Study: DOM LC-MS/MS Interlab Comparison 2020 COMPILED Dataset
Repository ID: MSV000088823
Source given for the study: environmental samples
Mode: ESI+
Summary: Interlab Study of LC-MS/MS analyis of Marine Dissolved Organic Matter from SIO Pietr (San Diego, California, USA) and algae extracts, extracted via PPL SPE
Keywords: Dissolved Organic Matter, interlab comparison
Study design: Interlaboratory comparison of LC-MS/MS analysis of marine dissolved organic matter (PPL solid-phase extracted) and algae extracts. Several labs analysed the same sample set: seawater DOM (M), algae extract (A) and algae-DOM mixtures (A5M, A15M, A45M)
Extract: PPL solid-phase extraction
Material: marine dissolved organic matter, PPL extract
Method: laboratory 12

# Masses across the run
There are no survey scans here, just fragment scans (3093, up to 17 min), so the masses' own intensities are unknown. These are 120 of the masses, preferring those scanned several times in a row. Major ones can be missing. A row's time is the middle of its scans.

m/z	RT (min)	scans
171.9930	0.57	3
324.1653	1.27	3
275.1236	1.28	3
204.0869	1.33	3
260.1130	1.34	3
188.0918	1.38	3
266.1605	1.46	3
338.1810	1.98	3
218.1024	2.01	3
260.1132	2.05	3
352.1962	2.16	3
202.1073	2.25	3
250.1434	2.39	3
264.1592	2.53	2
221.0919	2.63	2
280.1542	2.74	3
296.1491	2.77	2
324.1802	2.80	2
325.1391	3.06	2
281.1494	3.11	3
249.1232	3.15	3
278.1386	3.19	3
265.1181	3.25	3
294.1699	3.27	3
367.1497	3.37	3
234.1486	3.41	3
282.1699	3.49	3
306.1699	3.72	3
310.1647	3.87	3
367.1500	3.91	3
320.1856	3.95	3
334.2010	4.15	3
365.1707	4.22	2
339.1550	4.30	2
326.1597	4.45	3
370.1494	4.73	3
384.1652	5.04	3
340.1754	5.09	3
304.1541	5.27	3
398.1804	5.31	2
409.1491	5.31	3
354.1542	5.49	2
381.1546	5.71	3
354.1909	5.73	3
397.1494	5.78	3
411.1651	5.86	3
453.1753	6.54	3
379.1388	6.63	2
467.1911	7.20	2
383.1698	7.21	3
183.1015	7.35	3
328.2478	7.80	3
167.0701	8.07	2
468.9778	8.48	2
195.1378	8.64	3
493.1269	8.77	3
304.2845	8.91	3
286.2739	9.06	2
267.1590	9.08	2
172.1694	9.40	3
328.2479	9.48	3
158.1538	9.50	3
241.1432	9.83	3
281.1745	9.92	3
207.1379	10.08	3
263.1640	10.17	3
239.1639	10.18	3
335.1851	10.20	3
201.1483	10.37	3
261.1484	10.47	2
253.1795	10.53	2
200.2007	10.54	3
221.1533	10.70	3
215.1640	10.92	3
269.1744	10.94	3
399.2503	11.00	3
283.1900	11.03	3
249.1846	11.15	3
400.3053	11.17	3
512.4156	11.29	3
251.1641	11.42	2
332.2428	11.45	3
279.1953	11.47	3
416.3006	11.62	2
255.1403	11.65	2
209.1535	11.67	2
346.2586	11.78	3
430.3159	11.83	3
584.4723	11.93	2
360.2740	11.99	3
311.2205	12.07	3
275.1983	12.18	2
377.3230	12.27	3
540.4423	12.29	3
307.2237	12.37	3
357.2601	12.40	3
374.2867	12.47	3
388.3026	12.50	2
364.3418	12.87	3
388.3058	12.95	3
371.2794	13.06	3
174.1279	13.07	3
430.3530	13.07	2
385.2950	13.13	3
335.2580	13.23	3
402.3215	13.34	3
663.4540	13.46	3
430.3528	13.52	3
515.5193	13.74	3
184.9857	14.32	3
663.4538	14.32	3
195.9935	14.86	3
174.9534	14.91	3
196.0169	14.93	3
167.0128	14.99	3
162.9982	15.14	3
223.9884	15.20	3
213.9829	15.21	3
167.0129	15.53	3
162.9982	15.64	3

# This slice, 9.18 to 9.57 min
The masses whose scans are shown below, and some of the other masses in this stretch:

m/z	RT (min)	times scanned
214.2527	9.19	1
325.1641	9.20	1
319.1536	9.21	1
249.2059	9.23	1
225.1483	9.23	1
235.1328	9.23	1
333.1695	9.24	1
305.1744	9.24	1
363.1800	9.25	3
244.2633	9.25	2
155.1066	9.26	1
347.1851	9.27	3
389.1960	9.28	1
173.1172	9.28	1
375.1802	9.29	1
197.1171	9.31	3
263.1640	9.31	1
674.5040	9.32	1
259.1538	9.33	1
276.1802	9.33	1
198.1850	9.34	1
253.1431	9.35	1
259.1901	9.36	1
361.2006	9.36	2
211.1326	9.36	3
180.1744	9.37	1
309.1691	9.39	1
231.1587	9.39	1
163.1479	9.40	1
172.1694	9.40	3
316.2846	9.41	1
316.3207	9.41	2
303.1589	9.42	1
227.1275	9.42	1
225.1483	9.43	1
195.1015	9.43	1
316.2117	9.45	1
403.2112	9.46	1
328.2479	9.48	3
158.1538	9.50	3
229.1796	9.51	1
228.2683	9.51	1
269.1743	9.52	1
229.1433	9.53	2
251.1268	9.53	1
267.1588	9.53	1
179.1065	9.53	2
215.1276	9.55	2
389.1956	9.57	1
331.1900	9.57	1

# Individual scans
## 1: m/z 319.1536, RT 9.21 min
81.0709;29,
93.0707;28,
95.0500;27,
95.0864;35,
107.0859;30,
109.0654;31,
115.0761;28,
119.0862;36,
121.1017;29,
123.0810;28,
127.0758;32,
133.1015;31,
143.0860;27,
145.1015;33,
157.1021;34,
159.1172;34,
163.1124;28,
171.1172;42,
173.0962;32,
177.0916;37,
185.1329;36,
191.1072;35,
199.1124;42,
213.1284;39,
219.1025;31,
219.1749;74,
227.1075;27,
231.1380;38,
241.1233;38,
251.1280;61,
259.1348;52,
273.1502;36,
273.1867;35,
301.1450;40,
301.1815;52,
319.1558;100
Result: The ion is C18H23O5+. Estimated probability 0.98.
Peak assignments: 319.1558: C18H23O5+ (precursor); 301.1450: C18H21O4+ (H2O lost); 273.1502: C17H21O3+ (CH2O2 lost); 259.1348: C16H19O3+ (C2H4O2 lost); 251.1280: C14H19O4+ (C4H4O lost); 241.1233: C16H17O2+ (C2H6O3 lost); 227.1075: C15H15O2+ (C3H8O3 lost); 219.1749: C15H23O+ (C3O4 lost); 219.1025: C13H15O3+; 213.1284: C15H17O+; 199.1124: C14H15O+; 191.1072: C12H15O2+; 185.1329: C14H17+; 177.0916: C11H13O2+; 173.0962: C12H13O+; 171.1172: C13H15+; 163.1124: C11H15O+; 159.1172: C12H15+; 157.1021: C12H13+; 143.0860: C11H11+; 127.0758: C7H11O2+; 119.0862: C9H11+; 115.0761: C6H11O2+; 109.0654: C7H9O+; 107.0859: C8H11+; 95.0864: C7H11+; 95.0500: C6H7O+; 93.0707: C7H9+; 81.0709: C6H9+

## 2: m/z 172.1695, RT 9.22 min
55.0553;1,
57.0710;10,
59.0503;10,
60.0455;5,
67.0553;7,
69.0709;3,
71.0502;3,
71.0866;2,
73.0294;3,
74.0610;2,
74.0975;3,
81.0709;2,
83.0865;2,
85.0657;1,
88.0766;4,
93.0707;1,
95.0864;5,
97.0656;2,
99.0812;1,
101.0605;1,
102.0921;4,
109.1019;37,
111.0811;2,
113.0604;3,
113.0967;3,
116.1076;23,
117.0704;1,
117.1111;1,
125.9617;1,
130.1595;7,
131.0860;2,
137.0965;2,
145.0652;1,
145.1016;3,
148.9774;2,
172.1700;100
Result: Ion C10H22NO+, likely [M+H]+ of C10H21NO; structure open. Estimated probability 0.99.
Peak assignments: 172.1700: C10H22NO+ (precursor); 130.1595: C8H20N+ (C2H2O lost); 116.1076: C6H14NO+ (C4H8 lost); 113.0967: C7H13O+ (C3H9N lost); 109.1019: C8H13+; 102.0921: C5H12NO+ (C5H10 lost); 95.0864: C7H11+; 88.0766: C4H10NO+ (C6H12 lost); 83.0865: C6H11+ (C4H11NO lost); 81.0709: C6H9+; 74.0975: C4H12N+ (C6H10O lost); 74.0610: C3H8NO+ (C7H14 lost); 71.0866: C5H11+; 71.0502: C4H7O+; 69.0709: C5H9+; 67.0553: C5H7+; 60.0455: C2H6NO+; 59.0503: C3H7O+; 57.0710: C4H9+
Possible structures for C10H21NO [M+H]+ (probability): 10% N,N-Dibutylacetamide, CCCCN(CCCC)C(C)=O; 90% other

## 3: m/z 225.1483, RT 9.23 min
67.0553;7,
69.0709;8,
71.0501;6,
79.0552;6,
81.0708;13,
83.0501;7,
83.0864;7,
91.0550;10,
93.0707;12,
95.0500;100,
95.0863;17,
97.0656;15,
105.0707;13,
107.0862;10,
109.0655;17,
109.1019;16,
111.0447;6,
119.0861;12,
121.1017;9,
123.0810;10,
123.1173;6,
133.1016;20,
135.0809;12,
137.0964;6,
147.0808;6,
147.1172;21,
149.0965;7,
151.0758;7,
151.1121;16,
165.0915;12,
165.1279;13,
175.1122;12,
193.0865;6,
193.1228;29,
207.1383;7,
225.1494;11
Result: Ion C13H21O3+, likely [M+H]+ of C13H20O3; structure open. Estimated probability 0.80.
Peak assignments: 225.1494: C13H21O3+ (precursor); 207.1383: C13H19O2+ (H2O lost); 193.1228: C12H17O2+ (CH4O lost); 175.1122: C12H15O+; 165.1279: C11H17O+ (C2H4O2 lost); 165.0915: C10H13O2+ (C3H8O lost); 151.1121: C10H15O+ (C3H6O2 lost); 151.0758: C9H11O2+ (C4H10O lost); 149.0965: C10H13O+ (C3H8O2 lost); 147.1172: C11H15+ (C2H6O3 lost); 147.0808: C10H11O+; 137.0964: C9H13O+ (C4H8O2 lost); 123.1173: C9H15+; 119.0861: C9H11+; 111.0447: C6H7O2+; 109.1019: C8H13+; 109.0655: C7H9O+; 107.0862: C8H11+; 105.0707: C8H9+; 97.0656: C6H9O+; 95.0863: C7H11+; 95.0500: C6H7O+; 93.0707: C7H9+; 91.0550: C7H7+; 83.0864: C6H11+; 83.0501: C5H7O+; 81.0708: C6H9+; 79.0552: C6H7+; 71.0501: C4H7O+; 69.0709: C5H9+; 67.0553: C5H7+

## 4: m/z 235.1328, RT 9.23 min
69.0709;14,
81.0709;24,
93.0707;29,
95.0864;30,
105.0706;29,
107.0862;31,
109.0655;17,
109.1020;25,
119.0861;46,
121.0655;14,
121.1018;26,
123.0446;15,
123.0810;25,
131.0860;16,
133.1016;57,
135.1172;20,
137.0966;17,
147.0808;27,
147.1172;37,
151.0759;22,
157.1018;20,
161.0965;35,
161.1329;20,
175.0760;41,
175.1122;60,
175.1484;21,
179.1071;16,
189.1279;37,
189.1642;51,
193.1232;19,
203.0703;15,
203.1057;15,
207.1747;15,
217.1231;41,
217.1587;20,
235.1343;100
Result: The ion is C14H19O3+. Estimated probability 1.00.
Peak assignments: 235.1343: C14H19O3+ (precursor); 217.1231: C14H17O2+ (H2O lost); 193.1232: C12H17O2+ (C2H2O lost); 189.1279: C13H17O+ (CH2O2 lost); 179.1071: C11H15O2+ (C3H4O lost); 175.1122: C12H15O+ (C2H4O2 lost); 175.0760: C11H11O2+ (C3H8O lost); 161.1329: C12H17+ (C2H2O3 lost); 161.0965: C11H13O+ (C3H6O2 lost); 157.1018: C12H13+ (C2H6O3 lost); 151.0759: C9H11O2+ (C5H8O lost); 147.1172: C11H15+ (C3H4O3 lost); 147.0808: C10H11O+ (C4H8O2 lost); 137.0966: C9H13O+ (C5H6O2 lost); 135.1172: C10H15+; 131.0860: C10H11+; 123.0446: C7H7O2+; 121.0655: C8H9O+; 119.0861: C9H11+; 109.1020: C8H13+; 109.0655: C7H9O+; 107.0862: C8H11+; 105.0706: C8H9+; 95.0864: C7H11+; 93.0707: C7H9+; 81.0709: C6H9+; 69.0709: C5H9+

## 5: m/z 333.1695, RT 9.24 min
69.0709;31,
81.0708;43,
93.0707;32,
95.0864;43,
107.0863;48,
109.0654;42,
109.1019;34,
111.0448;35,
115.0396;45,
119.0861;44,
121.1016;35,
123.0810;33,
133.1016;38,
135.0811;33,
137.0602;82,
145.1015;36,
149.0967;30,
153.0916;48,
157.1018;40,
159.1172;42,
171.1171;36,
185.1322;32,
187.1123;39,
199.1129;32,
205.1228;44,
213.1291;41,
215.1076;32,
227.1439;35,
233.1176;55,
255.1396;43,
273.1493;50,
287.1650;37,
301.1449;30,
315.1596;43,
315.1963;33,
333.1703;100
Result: The ion is C19H25O5+. Estimated probability 1.00.
Peak assignments: 333.1703: C19H25O5+ (precursor); 315.1596: C19H23O4+ (H2O lost); 301.1449: C18H21O4+ (CH4O lost); 287.1650: C18H23O3+ (CH2O2 lost); 273.1493: C17H21O3+ (C2H4O2 lost); 255.1396: C17H19O2+ (C2H6O3 lost); 233.1176: C14H17O3+; 227.1439: C16H19O+; 215.1076: C14H15O2+; 213.1291: C15H17O+; 205.1228: C13H17O2+; 199.1129: C14H15O+; 187.1123: C13H15O+; 171.1171: C13H15+; 159.1172: C12H15+; 157.1018: C12H13+; 153.0916: C9H13O2+; 149.0967: C10H13O+; 137.0602: C8H9O2+; 119.0861: C9H11+; 115.0396: C5H7O3+; 111.0448: C6H7O2+; 109.1019: C8H13+; 109.0654: C7H9O+; 107.0863: C8H11+; 95.0864: C7H11+; 93.0707: C7H9+; 81.0708: C6H9+; 69.0709: C5H9+

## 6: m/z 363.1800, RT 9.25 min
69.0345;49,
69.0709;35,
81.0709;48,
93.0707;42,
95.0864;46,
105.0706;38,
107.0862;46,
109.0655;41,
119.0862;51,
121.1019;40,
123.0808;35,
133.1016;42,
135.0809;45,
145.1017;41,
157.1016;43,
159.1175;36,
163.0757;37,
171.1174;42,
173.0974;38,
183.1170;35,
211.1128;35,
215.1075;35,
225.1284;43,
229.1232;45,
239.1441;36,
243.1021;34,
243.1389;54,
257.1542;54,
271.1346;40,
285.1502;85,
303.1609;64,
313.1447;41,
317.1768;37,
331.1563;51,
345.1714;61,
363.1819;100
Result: Ion C20H27O6+, likely [M+H]+ of C20H26O6; structure open. Estimated probability 0.83.
Peak assignments: 363.1819: C20H27O6+ (precursor); 345.1714: C20H25O5+ (H2O lost); 331.1563: C19H23O5+ (CH4O lost); 317.1768: C19H25O4+ (CH2O2 lost); 313.1447: C19H21O4+; 303.1609: C18H23O4+ (C2H4O2 lost); 285.1502: C18H21O3+ (C2H6O3 lost); 271.1346: C17H19O3+ (C3H8O3 lost); 257.1542: C17H21O2+; 243.1389: C16H19O2+; 243.1021: C15H15O3+; 239.1441: C17H19O+; 229.1232: C15H17O2+; 225.1284: C16H17O+; 215.1075: C14H15O2+; 211.1128: C15H15O+; 183.1170: C14H15+; 173.0974: C12H13O+; 171.1174: C13H15+; 163.0757: C10H11O2+; 159.1175: C12H15+; 157.1016: C12H13+; 119.0862: C9H11+; 109.0655: C7H9O+; 107.0862: C8H11+; 105.0706: C8H9+; 95.0864: C7H11+; 93.0707: C7H9+; 81.0709: C6H9+; 69.0709: C5H9+; 69.0345: C4H5O+
Possible structures for C20H26O6 [M+H]+ (probability): 8% Scabrolide C, C=C(C)C1CC(=O)CC2OC(C)(CC2=O)CC2C=C(C(=O)O2)C(OC)C1; 8% Norcembrene 5, C=C(C)C1CC=C(C(=O)OC)CC(=O)CC2(C)CC(=O)C(CC(=O)C1)O2; 4% COC1=C(C)C2CC(=O)OC3CC4CCC(O)C(=O)C4(C)C(C1=O)C32C; 80% other

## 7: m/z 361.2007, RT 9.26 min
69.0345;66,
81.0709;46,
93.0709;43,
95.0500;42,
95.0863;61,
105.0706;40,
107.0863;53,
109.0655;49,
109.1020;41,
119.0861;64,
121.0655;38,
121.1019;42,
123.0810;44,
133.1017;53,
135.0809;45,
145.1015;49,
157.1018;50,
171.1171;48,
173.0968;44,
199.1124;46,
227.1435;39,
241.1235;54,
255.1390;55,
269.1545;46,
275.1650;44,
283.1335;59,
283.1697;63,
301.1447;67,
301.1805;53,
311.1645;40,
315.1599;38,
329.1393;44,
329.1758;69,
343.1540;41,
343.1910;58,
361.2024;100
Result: The ion is C21H29O5+. Estimated probability 1.00.
Peak assignments: 361.2024: C21H29O5+ (precursor); 343.1910: C21H27O4+ (H2O lost); 329.1758: C20H25O4+ (CH4O lost); 315.1599: C19H23O4+ (C2H6O lost); 311.1645: C20H23O3+; 301.1805: C19H25O3+ (C2H4O2 lost); 301.1447: C18H21O4+ (C3H8O lost); 283.1697: C19H23O2+ (C2H6O3 lost); 283.1335: C18H19O3+; 275.1650: C17H23O3+ (C4H6O2 lost); 269.1545: C18H21O2+ (C3H8O3 lost); 255.1390: C17H19O2+; 241.1235: C16H17O2+; 227.1435: C16H19O+; 199.1124: C14H15O+; 173.0968: C12H13O+; 171.1171: C13H15+; 157.1018: C12H13+; 121.0655: C8H9O+; 119.0861: C9H11+; 109.1020: C8H13+; 109.0655: C7H9O+; 107.0863: C8H11+; 105.0706: C8H9+; 95.0863: C7H11+; 95.0500: C6H7O+; 93.0709: C7H9+; 81.0709: C6H9+; 69.0345: C4H5O+

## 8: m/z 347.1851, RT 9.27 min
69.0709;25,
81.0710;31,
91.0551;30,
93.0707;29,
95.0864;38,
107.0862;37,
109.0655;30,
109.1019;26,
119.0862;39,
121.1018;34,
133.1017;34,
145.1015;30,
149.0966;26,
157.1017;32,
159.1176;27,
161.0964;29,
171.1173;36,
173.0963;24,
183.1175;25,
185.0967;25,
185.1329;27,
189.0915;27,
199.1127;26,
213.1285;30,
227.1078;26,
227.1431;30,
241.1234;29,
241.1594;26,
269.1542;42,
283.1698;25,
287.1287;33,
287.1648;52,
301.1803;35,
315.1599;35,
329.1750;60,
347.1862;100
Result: The ion is C20H27O5+. Estimated probability 1.00.
Peak assignments: 347.1862: C20H27O5+ (precursor); 329.1750: C20H25O4+ (H2O lost); 315.1599: C19H23O4+ (CH4O lost); 301.1803: C19H25O3+ (CH2O2 lost); 287.1648: C18H23O3+ (C2H4O2 lost); 287.1287: C17H19O4+ (C3H8O lost); 283.1698: C19H23O2+ (CH2O2 + H2O lost); 269.1542: C18H21O2+ (C2H6O3 lost); 241.1594: C17H21O+; 241.1234: C16H17O2+; 227.1431: C16H19O+; 227.1078: C15H15O2+; 213.1285: C15H17O+; 199.1127: C14H15O+; 189.0915: C12H13O2+; 185.1329: C14H17+; 185.0967: C13H13O+; 183.1175: C14H15+; 173.0963: C12H13O+; 171.1173: C13H15+; 161.0964: C11H13O+; 159.1176: C12H15+; 157.1017: C12H13+; 149.0966: C10H13O+; 119.0862: C9H11+; 109.1019: C8H13+; 109.0655: C7H9O+; 107.0862: C8H11+; 95.0864: C7H11+; 93.0707: C7H9+; 91.0551: C7H7+; 81.0710: C6H9+; 69.0709: C5H9+

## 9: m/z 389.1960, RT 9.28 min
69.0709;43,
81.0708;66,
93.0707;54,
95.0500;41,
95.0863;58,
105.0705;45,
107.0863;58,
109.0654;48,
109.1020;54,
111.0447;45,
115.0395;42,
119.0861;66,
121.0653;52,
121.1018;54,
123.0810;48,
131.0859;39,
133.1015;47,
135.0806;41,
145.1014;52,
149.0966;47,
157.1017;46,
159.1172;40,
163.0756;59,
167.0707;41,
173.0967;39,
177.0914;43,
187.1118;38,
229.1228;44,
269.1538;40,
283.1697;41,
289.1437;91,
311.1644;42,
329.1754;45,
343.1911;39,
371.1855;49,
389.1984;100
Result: The ion is C22H29O6+. Estimated probability 1.00.
Peak assignments: 389.1984: C22H29O6+ (precursor); 343.1911: C21H27O4+ (CH2O2 lost); 329.1754: C20H25O4+ (C2H4O2 lost); 311.1644: C20H23O3+ (C2H6O3 lost); 289.1437: C17H21O4+; 283.1697: C19H23O2+; 269.1538: C18H21O2+; 229.1228: C15H17O2+; 187.1118: C13H15O+; 177.0914: C11H13O2+; 173.0967: C12H13O+; 167.0707: C9H11O3+; 163.0756: C10H11O2+; 159.1172: C12H15+; 157.1017: C12H13+; 149.0966: C10H13O+; 131.0859: C10H11+; 121.0653: C8H9O+; 119.0861: C9H11+; 115.0395: C5H7O3+; 111.0447: C6H7O2+; 109.1020: C8H13+; 109.0654: C7H9O+; 107.0863: C8H11+; 105.0705: C8H9+; 95.0863: C7H11+; 95.0500: C6H7O+; 93.0707: C7H9+; 81.0708: C6H9+; 69.0709: C5H9+

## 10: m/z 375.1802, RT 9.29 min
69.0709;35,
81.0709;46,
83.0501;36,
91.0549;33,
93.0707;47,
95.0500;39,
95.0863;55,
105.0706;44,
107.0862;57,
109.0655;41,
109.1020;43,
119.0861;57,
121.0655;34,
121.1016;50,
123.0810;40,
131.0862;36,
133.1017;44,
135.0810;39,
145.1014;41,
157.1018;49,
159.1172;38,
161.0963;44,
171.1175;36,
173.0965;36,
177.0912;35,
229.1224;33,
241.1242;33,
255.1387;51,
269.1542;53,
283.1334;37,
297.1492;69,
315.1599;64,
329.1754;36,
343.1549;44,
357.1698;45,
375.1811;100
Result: The ion is C21H27O6+. Estimated probability 1.00.
Peak assignments: 375.1811: C21H27O6+ (precursor); 343.1549: C20H23O5+ (CH4O lost); 329.1754: C20H25O4+ (CH2O2 lost); 315.1599: C19H23O4+ (C2H4O2 lost); 297.1492: C19H21O3+ (C2H6O3 lost); 283.1334: C18H19O3+ (C3H8O3 lost); 269.1542: C18H21O2+; 255.1387: C17H19O2+; 241.1242: C16H17O2+; 229.1224: C15H17O2+; 177.0912: C11H13O2+; 173.0965: C12H13O+; 171.1175: C13H15+; 161.0963: C11H13O+; 159.1172: C12H15+; 157.1018: C12H13+; 131.0862: C10H11+; 121.0655: C8H9O+; 119.0861: C9H11+; 109.1020: C8H13+; 109.0655: C7H9O+; 107.0862: C8H11+; 105.0706: C8H9+; 95.0863: C7H11+; 95.0500: C6H7O+; 93.0707: C7H9+; 91.0549: C7H7+; 83.0501: C5H7O+; 81.0709: C6H9+; 69.0709: C5H9+

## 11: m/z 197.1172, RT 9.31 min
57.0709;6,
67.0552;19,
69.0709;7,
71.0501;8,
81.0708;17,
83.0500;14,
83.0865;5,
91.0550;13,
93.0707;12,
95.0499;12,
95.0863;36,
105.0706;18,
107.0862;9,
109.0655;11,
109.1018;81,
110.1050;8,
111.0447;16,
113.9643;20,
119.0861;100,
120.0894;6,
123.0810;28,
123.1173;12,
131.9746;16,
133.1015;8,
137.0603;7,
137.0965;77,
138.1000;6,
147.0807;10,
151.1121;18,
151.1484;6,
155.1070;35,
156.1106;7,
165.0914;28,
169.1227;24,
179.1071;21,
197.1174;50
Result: The ion is C11H17O3+. Estimated probability 1.00.
Peak assignments: 197.1174: C11H17O3+ (precursor); 179.1071: C11H15O2+ (H2O lost); 169.1227: C10H17O2+ (CO lost); 165.0914: C10H13O2+ (CH4O lost); 155.1070: C9H15O2+ (C2H2O lost); 151.1121: C10H15O+ (CH2O2 lost); 147.0807: C10H11O+; 137.0965: C9H13O+ (C2H4O2 lost); 137.0603: C8H9O2+ (C3H8O lost); 123.1173: C9H15+ (C2H2O3 lost); 119.0861: C9H11+ (C2H6O3 lost); 111.0447: C6H7O2+ (C5H10O lost); 109.1018: C8H13+ (C3H4O3 lost); 109.0655: C7H9O+ (C4H8O2 lost); 107.0862: C8H11+ (C3H6O3 lost); 105.0706: C8H9+ (C3H8O3 lost); 95.0863: C7H11+; 95.0499: C6H7O+; 93.0707: C7H9+; 91.0550: C7H7+; 83.0865: C6H11+; 83.0500: C5H7O+; 81.0708: C6H9+; 71.0501: C4H7O+; 69.0709: C5H9+; 67.0552: C5H7+; 57.0709: C4H9+

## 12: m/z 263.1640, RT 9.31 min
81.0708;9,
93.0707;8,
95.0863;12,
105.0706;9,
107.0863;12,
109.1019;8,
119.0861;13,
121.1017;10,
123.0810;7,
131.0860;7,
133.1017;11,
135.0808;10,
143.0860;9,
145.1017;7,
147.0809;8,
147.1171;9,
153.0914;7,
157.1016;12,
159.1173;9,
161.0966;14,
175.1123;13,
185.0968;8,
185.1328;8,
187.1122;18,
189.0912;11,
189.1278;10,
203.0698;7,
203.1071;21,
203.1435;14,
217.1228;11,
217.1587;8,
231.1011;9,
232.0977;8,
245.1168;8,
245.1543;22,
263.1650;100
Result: Level 3: related to the [M+H]+ ion of parthenolide, C=C1C(=O)OC2C1CCC(C)=CCCC1(C)OC21, with +CH2 (+14.0157 Da). Formula C16H22O3, [M+H]+. Treat the relationship as a lead only.
Peak assignments: 263.1650: C16H23O3+ (precursor); 245.1543: C16H21O2+ (H2O lost); 217.1228: C14H17O2+ (C2H6O lost); 203.1435: C14H19O+ (C2H4O2 lost); 203.1071: C13H15O2+ (C3H8O lost); 189.1278: C13H17O+ (C3H6O2 lost); 189.0912: C12H13O2+ (C4H10O lost); 187.1122: C13H15O+ (C3H8O2 lost); 185.1328: C14H17+ (C2H6O3 lost); 185.0968: C13H13O+; 175.1123: C12H15O+ (C4H8O2 lost); 161.0966: C11H13O+; 159.1173: C12H15+; 157.1016: C12H13+; 147.1171: C11H15+; 147.0809: C10H11O+; 143.0860: C11H11+; 131.0860: C10H11+; 119.0861: C9H11+; 109.1019: C8H13+; 107.0863: C8H11+; 105.0706: C8H9+; 95.0863: C7H11+; 93.0707: C7H9+; 81.0708: C6H9+

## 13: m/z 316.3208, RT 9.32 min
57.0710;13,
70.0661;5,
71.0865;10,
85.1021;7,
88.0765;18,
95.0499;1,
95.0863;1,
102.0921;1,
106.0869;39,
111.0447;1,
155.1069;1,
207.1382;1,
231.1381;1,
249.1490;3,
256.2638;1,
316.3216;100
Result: The ion is C19H42NO2+. Estimated probability 1.00.
Peak assignments: 316.3216: C19H42NO2+ (precursor); 85.1021: C6H13+; 71.0865: C5H11+; 57.0710: C4H9+

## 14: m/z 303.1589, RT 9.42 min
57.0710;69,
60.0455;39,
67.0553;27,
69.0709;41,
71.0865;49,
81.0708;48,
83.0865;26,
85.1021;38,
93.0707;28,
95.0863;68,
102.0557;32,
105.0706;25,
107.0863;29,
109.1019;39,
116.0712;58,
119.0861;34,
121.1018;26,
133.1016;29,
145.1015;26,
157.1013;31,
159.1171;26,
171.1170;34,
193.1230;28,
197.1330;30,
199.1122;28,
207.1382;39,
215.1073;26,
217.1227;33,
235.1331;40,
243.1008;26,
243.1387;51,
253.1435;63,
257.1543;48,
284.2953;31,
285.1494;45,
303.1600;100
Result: The ion is C18H23O4+. Estimated probability 0.99.
Peak assignments: 303.1600: C18H23O4+ (precursor); 285.1494: C18H21O3+ (H2O lost); 257.1543: C17H21O2+ (CH2O2 lost); 243.1387: C16H19O2+ (C2H4O2 lost); 235.1331: C14H19O3+ (C4H4O lost); 217.1227: C14H17O2+ (C4H6O2 lost); 215.1073: C14H15O2+ (C4H8O2 lost); 207.1382: C13H19O2+ (C5H4O2 lost); 199.1122: C14H15O+; 197.1330: C15H17+; 193.1230: C12H17O2+; 171.1170: C13H15+; 159.1171: C12H15+; 157.1013: C12H13+; 119.0861: C9H11+; 109.1019: C8H13+; 107.0863: C8H11+; 105.0706: C8H9+; 95.0863: C7H11+; 93.0707: C7H9+; 85.1021: C6H13+; 83.0865: C6H11+; 81.0708: C6H9+; 71.0865: C5H11+; 69.0709: C5H9+; 67.0553: C5H7+; 57.0710: C4H9+

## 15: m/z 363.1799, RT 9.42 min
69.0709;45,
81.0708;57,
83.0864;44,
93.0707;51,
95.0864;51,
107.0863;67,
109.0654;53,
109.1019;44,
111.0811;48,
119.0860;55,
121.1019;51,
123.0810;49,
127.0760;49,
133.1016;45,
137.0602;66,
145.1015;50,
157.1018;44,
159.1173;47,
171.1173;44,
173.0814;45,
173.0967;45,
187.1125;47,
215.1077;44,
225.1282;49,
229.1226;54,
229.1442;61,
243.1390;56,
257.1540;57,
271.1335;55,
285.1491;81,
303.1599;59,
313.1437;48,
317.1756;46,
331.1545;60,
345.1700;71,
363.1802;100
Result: Ion C20H27O6+, likely [M+H]+ of C20H26O6; structure open. Estimated probability 0.83.
Peak assignments: 363.1802: C20H27O6+ (precursor); 345.1700: C20H25O5+ (H2O lost); 331.1545: C19H23O5+ (CH4O lost); 317.1756: C19H25O4+ (CH2O2 lost); 313.1437: C19H21O4+; 303.1599: C18H23O4+ (C2H4O2 lost); 285.1491: C18H21O3+ (C2H6O3 lost); 271.1335: C17H19O3+ (C3H8O3 lost); 257.1540: C17H21O2+; 243.1390: C16H19O2+; 229.1442: C12H21O4+; 229.1226: C15H17O2+; 225.1282: C16H17O+; 215.1077: C14H15O2+; 187.1125: C13H15O+; 173.0967: C12H13O+; 173.0814: C8H13O4+; 171.1173: C13H15+; 159.1173: C12H15+; 157.1018: C12H13+; 137.0602: C8H9O2+; 127.0760: C7H11O2+; 119.0860: C9H11+; 111.0811: C7H11O+; 109.1019: C8H13+; 109.0654: C7H9O+; 107.0863: C8H11+; 95.0864: C7H11+; 93.0707: C7H9+; 83.0864: C6H11+; 81.0708: C6H9+; 69.0709: C5H9+

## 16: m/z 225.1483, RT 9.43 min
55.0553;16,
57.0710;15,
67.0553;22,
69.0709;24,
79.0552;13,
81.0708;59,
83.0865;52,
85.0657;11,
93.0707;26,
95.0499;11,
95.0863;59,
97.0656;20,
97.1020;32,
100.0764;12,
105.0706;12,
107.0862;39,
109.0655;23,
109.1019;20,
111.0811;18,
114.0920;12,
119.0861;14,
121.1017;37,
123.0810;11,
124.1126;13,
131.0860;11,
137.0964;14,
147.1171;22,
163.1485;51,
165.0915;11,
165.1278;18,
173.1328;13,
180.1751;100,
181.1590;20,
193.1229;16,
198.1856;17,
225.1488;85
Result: The ion is C13H21O3+. Estimated probability 0.98.
Peak assignments: 225.1488: C13H21O3+ (precursor); 193.1229: C12H17O2+ (CH4O lost); 181.1590: C12H21O+ (CO2 lost); 165.1278: C11H17O+ (C2H4O2 lost); 165.0915: C10H13O2+ (C3H8O lost); 163.1485: C12H19+ (CH2O3 lost); 147.1171: C11H15+ (C2H6O3 lost); 137.0964: C9H13O+ (C4H8O2 lost); 131.0860: C10H11+; 119.0861: C9H11+; 111.0811: C7H11O+; 109.1019: C8H13+; 109.0655: C7H9O+; 107.0862: C8H11+; 105.0706: C8H9+; 97.1020: C7H13+; 97.0656: C6H9O+; 95.0863: C7H11+; 95.0499: C6H7O+; 93.0707: C7H9+; 85.0657: C5H9O+; 83.0865: C6H11+; 81.0708: C6H9+; 79.0552: C6H7+; 69.0709: C5H9+; 67.0553: C5H7+; 57.0710: C4H9+; 55.0553: C4H7+

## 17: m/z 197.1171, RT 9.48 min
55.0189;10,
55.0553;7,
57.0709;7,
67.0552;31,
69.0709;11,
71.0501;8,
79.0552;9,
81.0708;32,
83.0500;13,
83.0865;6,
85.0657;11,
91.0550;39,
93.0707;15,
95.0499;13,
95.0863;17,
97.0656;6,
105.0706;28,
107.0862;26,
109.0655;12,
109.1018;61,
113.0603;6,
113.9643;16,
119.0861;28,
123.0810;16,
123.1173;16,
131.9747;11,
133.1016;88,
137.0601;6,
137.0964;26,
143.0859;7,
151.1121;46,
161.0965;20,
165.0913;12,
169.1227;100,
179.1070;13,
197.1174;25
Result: The ion is C11H17O3+. Estimated probability 1.00.
Peak assignments: 197.1174: C11H17O3+ (precursor); 179.1070: C11H15O2+ (H2O lost); 169.1227: C10H17O2+ (CO lost); 165.0913: C10H13O2+ (CH4O lost); 161.0965: C11H13O+ (2 H2O lost); 151.1121: C10H15O+ (CH2O2 lost); 143.0859: C11H11+ (3 H2O lost); 137.0964: C9H13O+ (C2H4O2 lost); 137.0601: C8H9O2+ (C3H8O lost); 123.1173: C9H15+ (C2H2O3 lost); 119.0861: C9H11+ (C2H6O3 lost); 113.0603: C6H9O2+ (C5H8O lost); 109.1018: C8H13+ (C3H4O3 lost); 109.0655: C7H9O+ (C4H8O2 lost); 107.0862: C8H11+ (C3H6O3 lost); 105.0706: C8H9+ (C3H8O3 lost); 97.0656: C6H9O+; 95.0863: C7H11+; 95.0499: C6H7O+; 93.0707: C7H9+; 91.0550: C7H7+; 85.0657: C5H9O+; 83.0865: C6H11+; 83.0500: C5H7O+; 81.0708: C6H9+; 79.0552: C6H7+; 71.0501: C4H7O+; 69.0709: C5H9+; 67.0552: C5H7+; 57.0709: C4H9+; 55.0553: C4H7+; 55.0189: C3H3O+

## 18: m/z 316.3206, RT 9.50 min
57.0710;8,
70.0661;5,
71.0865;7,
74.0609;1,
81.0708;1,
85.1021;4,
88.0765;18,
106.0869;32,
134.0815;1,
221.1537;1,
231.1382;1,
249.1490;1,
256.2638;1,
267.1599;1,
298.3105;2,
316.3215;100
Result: The ion is C19H42NO2+. Estimated probability 1.00.
Peak assignments: 316.3215: C19H42NO2+ (precursor); 85.1021: C6H13+; 71.0865: C5H11+; 57.0710: C4H9+

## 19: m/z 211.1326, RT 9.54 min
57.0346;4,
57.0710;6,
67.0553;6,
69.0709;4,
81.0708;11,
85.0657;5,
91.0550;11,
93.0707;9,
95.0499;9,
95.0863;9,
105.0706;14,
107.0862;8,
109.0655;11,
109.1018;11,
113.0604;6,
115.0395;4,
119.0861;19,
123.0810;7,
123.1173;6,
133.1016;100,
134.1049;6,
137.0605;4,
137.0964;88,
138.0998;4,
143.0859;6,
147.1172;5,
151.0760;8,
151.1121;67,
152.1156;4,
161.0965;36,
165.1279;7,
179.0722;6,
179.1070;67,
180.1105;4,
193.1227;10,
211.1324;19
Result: The ion is C12H19O3+. Estimated probability 1.00.
Peak assignments: 211.1324: C12H19O3+ (precursor); 193.1227: C12H17O2+ (H2O lost); 179.1070: C11H15O2+ (CH4O lost); 165.1279: C11H17O+ (CH2O2 lost); 161.0965: C11H13O+; 151.1121: C10H15O+ (C2H4O2 lost); 151.0760: C9H11O2+ (C3H8O lost); 147.1172: C11H15+ (CH2O2 + H2O lost); 143.0859: C11H11+; 137.0964: C9H13O+ (C3H6O2 lost); 137.0605: C8H9O2+ (C4H10O lost); 123.1173: C9H15+ (C3H4O3 lost); 119.0861: C9H11+ (C3H8O3 lost); 113.0604: C6H9O2+ (C6H10O lost); 109.1018: C8H13+; 109.0655: C7H9O+; 107.0862: C8H11+; 105.0706: C8H9+; 95.0863: C7H11+; 95.0499: C6H7O+; 93.0707: C7H9+; 91.0550: C7H7+; 85.0657: C5H9O+; 81.0708: C6H9+; 69.0709: C5H9+; 67.0553: C5H7+; 57.0710: C4H9+; 57.0346: C3H5O+

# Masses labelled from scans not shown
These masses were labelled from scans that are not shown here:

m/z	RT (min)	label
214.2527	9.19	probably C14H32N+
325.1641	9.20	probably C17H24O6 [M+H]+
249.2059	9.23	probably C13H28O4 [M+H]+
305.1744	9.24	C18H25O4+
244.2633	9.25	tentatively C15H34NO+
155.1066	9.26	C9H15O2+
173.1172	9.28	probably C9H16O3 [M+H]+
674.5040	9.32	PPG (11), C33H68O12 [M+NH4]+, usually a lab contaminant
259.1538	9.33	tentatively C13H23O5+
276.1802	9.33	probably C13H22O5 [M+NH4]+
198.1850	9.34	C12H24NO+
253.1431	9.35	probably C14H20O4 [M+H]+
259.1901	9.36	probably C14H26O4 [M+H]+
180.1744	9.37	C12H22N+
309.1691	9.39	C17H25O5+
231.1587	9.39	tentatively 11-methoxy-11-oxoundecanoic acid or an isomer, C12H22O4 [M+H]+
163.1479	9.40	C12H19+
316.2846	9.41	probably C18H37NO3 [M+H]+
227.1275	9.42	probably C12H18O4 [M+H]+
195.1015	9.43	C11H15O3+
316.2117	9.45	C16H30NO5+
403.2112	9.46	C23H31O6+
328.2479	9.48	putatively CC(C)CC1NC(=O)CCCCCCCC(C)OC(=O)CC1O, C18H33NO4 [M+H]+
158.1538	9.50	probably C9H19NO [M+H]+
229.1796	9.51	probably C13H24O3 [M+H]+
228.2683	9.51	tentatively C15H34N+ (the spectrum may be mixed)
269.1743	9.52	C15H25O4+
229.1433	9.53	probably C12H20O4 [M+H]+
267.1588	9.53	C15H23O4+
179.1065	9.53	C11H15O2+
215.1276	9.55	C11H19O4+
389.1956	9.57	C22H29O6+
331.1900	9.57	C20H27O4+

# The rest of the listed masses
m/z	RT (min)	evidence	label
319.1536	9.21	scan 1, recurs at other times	C18H23O5+ (perhaps background, or a peak's tail)
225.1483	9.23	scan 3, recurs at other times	probably C13H20O3 [M+H]+ (perhaps background, or a peak's tail)
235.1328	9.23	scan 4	C14H19O3+
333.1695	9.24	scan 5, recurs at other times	C19H25O5+ (perhaps background, or a peak's tail)
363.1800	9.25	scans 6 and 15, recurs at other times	probably C20H26O6 [M+H]+ (perhaps background, or a peak's tail)
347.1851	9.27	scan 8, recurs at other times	C20H27O5+ (perhaps background, or a peak's tail)
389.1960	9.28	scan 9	C22H29O6+
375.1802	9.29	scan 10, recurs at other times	C21H27O6+ (perhaps background, or a peak's tail)
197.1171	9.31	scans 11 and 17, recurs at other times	C11H17O3+ (perhaps background, or a peak's tail)
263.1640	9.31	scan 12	probably C16H22O3 [M+H]+
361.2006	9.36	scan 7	C21H29O5+
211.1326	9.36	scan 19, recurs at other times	C12H19O3+ (perhaps background, or a peak's tail)
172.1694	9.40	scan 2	probably C10H21NO [M+H]+
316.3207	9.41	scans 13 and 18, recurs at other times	C19H42NO2+ (perhaps background, or a peak's tail)
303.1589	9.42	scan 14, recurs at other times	C18H23O4+ (perhaps background, or a peak's tail)
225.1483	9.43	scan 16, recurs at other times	C13H21O3+ (perhaps background, or a peak's tail)
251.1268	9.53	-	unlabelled